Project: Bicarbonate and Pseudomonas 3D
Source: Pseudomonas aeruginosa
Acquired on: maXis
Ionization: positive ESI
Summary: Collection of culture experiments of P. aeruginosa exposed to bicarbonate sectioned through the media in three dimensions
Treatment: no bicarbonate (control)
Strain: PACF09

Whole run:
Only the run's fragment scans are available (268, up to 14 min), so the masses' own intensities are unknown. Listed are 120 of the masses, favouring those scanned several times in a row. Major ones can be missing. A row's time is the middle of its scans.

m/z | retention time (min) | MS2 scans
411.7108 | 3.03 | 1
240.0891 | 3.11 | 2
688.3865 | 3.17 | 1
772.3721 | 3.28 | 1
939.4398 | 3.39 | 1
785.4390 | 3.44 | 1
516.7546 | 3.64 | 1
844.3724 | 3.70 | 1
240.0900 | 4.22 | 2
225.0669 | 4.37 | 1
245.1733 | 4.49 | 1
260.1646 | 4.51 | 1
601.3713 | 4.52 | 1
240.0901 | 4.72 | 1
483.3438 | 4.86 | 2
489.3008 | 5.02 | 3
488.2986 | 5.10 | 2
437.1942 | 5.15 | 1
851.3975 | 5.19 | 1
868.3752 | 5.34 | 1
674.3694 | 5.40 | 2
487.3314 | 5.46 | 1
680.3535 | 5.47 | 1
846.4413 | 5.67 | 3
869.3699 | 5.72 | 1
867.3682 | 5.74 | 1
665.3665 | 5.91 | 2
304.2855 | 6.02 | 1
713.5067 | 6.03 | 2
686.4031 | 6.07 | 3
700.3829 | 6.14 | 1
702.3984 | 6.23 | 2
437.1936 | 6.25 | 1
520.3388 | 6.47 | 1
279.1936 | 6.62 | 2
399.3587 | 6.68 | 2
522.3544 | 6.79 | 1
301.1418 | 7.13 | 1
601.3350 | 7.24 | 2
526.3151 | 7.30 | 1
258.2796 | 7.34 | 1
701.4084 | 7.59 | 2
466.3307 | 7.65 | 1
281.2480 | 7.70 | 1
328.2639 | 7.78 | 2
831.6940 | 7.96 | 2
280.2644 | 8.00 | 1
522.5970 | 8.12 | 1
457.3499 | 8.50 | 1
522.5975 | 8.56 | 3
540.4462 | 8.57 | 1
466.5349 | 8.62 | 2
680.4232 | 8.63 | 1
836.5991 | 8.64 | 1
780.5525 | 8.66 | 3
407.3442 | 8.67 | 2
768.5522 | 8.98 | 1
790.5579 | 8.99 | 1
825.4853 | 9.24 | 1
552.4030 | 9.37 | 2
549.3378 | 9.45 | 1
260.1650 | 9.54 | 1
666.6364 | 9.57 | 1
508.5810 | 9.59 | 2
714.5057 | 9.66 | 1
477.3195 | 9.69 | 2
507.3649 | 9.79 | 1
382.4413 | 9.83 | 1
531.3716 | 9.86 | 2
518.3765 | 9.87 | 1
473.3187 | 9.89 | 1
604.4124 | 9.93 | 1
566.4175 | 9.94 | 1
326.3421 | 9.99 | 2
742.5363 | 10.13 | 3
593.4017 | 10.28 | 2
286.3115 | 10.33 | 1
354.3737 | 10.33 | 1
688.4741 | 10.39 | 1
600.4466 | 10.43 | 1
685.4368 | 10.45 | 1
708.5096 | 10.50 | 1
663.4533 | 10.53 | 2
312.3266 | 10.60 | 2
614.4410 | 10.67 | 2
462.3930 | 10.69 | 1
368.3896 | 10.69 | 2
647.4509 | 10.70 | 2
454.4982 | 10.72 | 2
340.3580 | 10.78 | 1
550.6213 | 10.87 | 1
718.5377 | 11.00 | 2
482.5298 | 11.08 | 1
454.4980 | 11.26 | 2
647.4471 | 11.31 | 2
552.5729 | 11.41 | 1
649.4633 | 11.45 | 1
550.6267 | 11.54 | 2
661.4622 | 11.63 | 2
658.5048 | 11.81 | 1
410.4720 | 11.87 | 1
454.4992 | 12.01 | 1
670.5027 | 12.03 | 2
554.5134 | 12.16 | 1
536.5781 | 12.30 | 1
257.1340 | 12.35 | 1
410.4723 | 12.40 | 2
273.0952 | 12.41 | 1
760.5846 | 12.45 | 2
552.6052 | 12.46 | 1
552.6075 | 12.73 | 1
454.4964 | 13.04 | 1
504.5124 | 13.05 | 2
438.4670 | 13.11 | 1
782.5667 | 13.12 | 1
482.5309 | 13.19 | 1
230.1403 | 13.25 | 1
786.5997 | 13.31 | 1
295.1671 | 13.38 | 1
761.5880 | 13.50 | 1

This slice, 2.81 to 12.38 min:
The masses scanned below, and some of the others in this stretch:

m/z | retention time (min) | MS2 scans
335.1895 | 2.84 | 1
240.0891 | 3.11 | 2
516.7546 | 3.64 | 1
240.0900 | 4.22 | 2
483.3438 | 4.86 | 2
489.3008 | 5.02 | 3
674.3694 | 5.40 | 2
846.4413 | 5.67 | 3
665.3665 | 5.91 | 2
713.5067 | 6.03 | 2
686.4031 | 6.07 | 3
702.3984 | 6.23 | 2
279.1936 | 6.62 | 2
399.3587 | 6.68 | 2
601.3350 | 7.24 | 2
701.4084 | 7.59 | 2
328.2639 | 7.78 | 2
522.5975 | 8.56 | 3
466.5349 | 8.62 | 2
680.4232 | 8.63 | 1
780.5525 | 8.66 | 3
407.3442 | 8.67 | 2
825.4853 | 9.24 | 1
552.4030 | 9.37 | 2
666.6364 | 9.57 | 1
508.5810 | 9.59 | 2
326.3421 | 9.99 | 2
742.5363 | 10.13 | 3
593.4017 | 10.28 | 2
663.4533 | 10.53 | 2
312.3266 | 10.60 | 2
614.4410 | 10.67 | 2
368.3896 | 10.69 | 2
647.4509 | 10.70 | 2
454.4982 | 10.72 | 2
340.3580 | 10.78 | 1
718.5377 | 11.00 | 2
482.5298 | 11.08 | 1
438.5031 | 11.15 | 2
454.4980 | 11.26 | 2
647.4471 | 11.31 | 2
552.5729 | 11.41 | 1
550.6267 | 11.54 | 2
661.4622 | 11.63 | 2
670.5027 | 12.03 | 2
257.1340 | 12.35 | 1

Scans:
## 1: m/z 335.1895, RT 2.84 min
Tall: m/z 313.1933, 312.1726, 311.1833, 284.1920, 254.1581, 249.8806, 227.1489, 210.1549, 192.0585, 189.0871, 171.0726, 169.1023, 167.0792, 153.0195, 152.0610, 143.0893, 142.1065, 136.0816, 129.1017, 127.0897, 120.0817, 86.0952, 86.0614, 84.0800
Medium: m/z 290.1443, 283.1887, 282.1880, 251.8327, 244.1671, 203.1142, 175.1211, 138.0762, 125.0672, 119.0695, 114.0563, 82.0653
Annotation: Small ions: 120.0817 C8H10N+, 119.0695 C5H11O3+, 86.0952 C5H12N+, 84.0800 C5H10N+, 82.0653 C5H8N+. Commonly read as 120.0817 (phenylalanine immonium), 86.0952 (leucine or isoleucine immonium), 84.0800 (lysine or pipecolate immonium), though other structures fit.

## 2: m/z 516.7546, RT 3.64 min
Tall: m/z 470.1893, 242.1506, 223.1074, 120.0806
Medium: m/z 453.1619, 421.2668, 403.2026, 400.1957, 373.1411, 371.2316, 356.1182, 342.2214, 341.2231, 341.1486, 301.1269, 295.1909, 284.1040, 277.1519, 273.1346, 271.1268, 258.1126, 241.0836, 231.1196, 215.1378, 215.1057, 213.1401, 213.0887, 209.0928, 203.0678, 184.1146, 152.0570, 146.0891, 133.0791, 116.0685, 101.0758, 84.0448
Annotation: Small ions: 120.0806 C8H10N+, 84.0448 C4H6NO+. Commonly read as 120.0806 (phenylalanine immonium), though other structures fit.

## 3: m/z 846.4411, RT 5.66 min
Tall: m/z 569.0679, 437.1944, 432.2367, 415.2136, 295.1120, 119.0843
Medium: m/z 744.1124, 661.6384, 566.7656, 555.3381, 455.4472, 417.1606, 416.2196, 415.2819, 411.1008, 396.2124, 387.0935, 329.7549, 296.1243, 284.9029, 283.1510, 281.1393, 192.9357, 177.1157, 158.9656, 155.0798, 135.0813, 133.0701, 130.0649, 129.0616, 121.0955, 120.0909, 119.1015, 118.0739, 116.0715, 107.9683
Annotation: Small ions: 135.0813 C9H11O+, 130.0649 C9H8N+, 116.0715 C5H10NO2+.

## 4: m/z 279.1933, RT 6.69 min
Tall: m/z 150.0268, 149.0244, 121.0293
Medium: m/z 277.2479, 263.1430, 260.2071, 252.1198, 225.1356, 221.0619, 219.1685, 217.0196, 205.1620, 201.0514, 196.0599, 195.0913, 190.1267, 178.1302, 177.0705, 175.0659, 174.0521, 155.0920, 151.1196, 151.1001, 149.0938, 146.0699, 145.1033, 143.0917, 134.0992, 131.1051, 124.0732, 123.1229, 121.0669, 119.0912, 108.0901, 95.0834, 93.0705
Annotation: Ion formula probably C17H27O3+. This scan alone may not settle the call. Much of the strong signal is not assigned to this ion.

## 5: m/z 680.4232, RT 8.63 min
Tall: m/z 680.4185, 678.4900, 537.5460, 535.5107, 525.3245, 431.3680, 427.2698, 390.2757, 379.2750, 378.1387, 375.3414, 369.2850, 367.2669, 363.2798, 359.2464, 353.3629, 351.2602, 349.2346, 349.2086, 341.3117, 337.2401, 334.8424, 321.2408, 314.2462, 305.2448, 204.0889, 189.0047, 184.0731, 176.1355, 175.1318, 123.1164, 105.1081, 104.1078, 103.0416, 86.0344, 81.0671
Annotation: Small ions: 123.1164 C9H15+, 104.1078 C5H14NO+. Commonly read as 104.1078 (choline), though other structures fit.

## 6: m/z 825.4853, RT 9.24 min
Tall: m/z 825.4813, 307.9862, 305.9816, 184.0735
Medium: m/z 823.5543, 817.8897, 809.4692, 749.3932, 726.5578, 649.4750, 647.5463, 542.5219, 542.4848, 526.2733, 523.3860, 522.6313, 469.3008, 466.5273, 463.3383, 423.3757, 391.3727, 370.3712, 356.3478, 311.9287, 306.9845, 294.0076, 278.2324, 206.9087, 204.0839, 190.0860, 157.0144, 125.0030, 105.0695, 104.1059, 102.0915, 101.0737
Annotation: Small ions: 105.0695 C8H9+, 104.1059 C5H14NO+.

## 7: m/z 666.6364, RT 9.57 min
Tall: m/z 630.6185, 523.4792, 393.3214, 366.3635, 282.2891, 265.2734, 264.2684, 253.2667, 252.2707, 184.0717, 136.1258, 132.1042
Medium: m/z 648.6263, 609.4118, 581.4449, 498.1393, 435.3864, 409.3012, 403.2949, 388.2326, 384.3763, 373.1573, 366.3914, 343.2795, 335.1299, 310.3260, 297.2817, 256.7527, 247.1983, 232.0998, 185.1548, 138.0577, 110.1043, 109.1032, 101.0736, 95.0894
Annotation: Ion formula probably C42H84NO4+. Much of the strong signal is not assigned to this ion.

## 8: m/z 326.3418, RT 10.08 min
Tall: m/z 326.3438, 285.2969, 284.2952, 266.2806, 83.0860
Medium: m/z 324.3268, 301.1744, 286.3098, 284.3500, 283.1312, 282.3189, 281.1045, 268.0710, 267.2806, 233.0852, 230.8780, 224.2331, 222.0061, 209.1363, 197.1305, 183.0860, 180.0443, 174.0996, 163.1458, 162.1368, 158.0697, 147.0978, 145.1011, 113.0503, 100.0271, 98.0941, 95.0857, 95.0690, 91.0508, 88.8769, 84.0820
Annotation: Ion formula probably C21H44NO+. Much of the strong signal is not assigned to this ion.

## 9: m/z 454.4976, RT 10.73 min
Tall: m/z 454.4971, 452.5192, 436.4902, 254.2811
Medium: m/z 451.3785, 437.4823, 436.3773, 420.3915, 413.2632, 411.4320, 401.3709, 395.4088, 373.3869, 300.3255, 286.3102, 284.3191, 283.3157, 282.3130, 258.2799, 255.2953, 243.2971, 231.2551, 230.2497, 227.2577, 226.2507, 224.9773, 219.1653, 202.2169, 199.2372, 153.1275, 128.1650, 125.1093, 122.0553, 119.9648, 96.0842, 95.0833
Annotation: Ion formula probably C30H64NO+.

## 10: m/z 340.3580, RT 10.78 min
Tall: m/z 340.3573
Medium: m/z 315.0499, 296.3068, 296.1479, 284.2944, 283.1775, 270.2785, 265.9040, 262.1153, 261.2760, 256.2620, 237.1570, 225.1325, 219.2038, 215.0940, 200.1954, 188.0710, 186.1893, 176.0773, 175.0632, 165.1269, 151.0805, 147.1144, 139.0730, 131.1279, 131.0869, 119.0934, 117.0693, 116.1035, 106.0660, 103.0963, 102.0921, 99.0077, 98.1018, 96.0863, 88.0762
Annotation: Ion formula probably C22H46NO+.

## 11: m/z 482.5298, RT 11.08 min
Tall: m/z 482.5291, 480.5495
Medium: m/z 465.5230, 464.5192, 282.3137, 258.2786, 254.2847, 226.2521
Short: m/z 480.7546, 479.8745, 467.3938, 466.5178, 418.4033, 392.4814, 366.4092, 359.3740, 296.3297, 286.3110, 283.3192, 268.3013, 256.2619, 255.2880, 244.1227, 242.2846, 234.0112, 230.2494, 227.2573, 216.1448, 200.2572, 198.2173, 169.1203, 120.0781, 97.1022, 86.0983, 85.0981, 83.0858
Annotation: Likely formula C32H67NO ([M+H]+, ion C32H68NO+).
Ranked candidates for C32H67NO [M+H]+: N-hexadecylhexadecan-1-amine oxide, CCCCCCCCCCCCCCCC[NH+]([O-])CCCCCCCCCCCCCCCC, p=0.26 | CCCCCCCCCCCCCCCCCC[NH+]([O-])CCCCCCCCCCCCCC (in silico), p=0.05 | none of these, p=0.69
Peak assignments: 226.2521 = C15H32N+ | 254.2847 = C17H36N+ | 256.2619 = C16H34NO+ | 258.2786 = C16H36NO+ | 268.3013 = C18H38N+ | 282.3137 = C19H40N+ | 286.3110 = C18H40NO+ (C14H28 lost) | 296.3297 = C20H42N+ (C12H26O lost) | 464.5192 = C32H66N+ (H2O lost) | 482.5291 = precursor

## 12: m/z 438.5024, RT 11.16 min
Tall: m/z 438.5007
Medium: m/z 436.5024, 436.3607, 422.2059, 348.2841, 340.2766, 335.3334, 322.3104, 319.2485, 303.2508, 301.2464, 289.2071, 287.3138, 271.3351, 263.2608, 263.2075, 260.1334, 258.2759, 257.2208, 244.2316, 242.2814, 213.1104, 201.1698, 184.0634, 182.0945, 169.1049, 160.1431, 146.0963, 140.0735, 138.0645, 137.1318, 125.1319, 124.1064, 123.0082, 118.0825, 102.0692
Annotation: Ion formula probably C30H64N+. This scan alone may not settle the call. Much of the strong signal is not assigned to this ion.

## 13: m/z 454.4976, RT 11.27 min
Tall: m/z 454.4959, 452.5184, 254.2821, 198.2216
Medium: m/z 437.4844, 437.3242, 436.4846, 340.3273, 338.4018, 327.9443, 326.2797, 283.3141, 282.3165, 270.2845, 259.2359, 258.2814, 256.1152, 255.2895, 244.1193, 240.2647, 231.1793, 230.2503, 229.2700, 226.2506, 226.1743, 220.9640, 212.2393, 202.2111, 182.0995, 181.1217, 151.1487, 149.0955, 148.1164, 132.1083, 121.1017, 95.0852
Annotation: Ion formula probably C30H64NO+. This scan alone may not settle the call.

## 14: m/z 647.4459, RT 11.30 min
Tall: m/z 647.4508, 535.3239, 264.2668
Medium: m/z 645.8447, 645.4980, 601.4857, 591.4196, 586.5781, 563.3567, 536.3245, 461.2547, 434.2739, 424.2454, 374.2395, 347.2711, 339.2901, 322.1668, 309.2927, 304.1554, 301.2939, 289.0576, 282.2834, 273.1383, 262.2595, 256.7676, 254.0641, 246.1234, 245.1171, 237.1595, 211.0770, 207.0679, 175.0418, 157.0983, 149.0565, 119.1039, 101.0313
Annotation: Ion formula probably C36H64NaO8+. Another ion of the same compound would help confirm this.

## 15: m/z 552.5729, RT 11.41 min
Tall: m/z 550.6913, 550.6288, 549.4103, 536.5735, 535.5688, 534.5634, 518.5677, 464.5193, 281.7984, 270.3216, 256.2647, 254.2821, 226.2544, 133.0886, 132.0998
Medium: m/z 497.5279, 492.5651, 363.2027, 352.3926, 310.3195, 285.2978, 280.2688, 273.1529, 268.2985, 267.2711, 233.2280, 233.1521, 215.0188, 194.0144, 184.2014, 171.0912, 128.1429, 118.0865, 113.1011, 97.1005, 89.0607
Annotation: Ion formula probably C36H74NO2+.

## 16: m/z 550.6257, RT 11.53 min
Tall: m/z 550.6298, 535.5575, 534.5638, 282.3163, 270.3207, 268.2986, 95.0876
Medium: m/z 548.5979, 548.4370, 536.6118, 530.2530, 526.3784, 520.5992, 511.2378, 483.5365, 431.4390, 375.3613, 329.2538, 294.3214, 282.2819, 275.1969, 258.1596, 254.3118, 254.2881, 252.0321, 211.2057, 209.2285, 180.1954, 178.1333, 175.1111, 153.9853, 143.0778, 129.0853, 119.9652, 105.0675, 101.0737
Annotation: Ion formula probably C38H80N+. This scan alone may not settle the call. Much of the strong signal is not assigned to this ion.

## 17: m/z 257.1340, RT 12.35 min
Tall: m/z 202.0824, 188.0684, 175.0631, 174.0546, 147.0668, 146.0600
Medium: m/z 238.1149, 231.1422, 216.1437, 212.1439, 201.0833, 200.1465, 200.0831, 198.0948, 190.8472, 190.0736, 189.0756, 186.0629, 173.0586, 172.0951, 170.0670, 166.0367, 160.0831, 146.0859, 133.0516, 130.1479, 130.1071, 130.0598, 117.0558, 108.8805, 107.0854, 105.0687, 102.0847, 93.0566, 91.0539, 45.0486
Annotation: Small ions: 107.0854 C8H11+, 91.0539 C7H7+.

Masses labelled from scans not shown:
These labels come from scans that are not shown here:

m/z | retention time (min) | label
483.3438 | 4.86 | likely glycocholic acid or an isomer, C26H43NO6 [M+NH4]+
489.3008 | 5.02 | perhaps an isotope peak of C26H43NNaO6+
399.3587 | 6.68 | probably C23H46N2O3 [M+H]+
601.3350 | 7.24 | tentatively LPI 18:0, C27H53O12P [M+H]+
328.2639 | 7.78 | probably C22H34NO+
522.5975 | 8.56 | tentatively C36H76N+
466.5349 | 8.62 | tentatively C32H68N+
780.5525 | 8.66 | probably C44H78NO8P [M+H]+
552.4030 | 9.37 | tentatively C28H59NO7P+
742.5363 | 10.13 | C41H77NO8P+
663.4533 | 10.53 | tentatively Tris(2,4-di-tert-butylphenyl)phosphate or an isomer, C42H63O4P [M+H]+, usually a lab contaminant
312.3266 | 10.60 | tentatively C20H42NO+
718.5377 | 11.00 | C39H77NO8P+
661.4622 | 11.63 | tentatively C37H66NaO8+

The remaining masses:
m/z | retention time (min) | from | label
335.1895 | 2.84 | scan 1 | no label
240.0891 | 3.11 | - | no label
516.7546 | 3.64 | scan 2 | no label
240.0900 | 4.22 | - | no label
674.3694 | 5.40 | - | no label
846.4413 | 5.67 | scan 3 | no label
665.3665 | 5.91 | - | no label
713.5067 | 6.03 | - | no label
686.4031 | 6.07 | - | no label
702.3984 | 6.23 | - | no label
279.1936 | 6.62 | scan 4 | tentatively C17H27O3+ (the spectrum may be mixed)
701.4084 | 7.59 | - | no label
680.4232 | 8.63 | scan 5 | no label
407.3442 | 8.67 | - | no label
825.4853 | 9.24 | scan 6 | no label
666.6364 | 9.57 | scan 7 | tentatively C42H84NO4+ (the spectrum may be mixed)
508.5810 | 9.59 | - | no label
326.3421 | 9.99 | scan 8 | tentatively C21H44NO+ (the spectrum may be mixed)
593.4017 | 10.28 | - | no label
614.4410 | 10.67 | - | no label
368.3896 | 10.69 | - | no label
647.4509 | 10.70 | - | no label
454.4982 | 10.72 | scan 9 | tentatively C30H64NO+
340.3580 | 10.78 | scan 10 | tentatively C22H46NO+
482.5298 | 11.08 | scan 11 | probably C32H67NO [M+H]+
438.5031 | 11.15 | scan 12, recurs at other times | tentatively C30H64N+ (the spectrum may be mixed) (perhaps background, or a peak's tail)
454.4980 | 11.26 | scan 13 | tentatively C30H64NO+
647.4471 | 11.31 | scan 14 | tentatively C36H64NaO8+
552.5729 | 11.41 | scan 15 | tentatively C36H74NO2+
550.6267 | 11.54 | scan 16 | tentatively C38H80N+ (the spectrum may be mixed)
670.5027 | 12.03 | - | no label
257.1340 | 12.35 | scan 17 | no label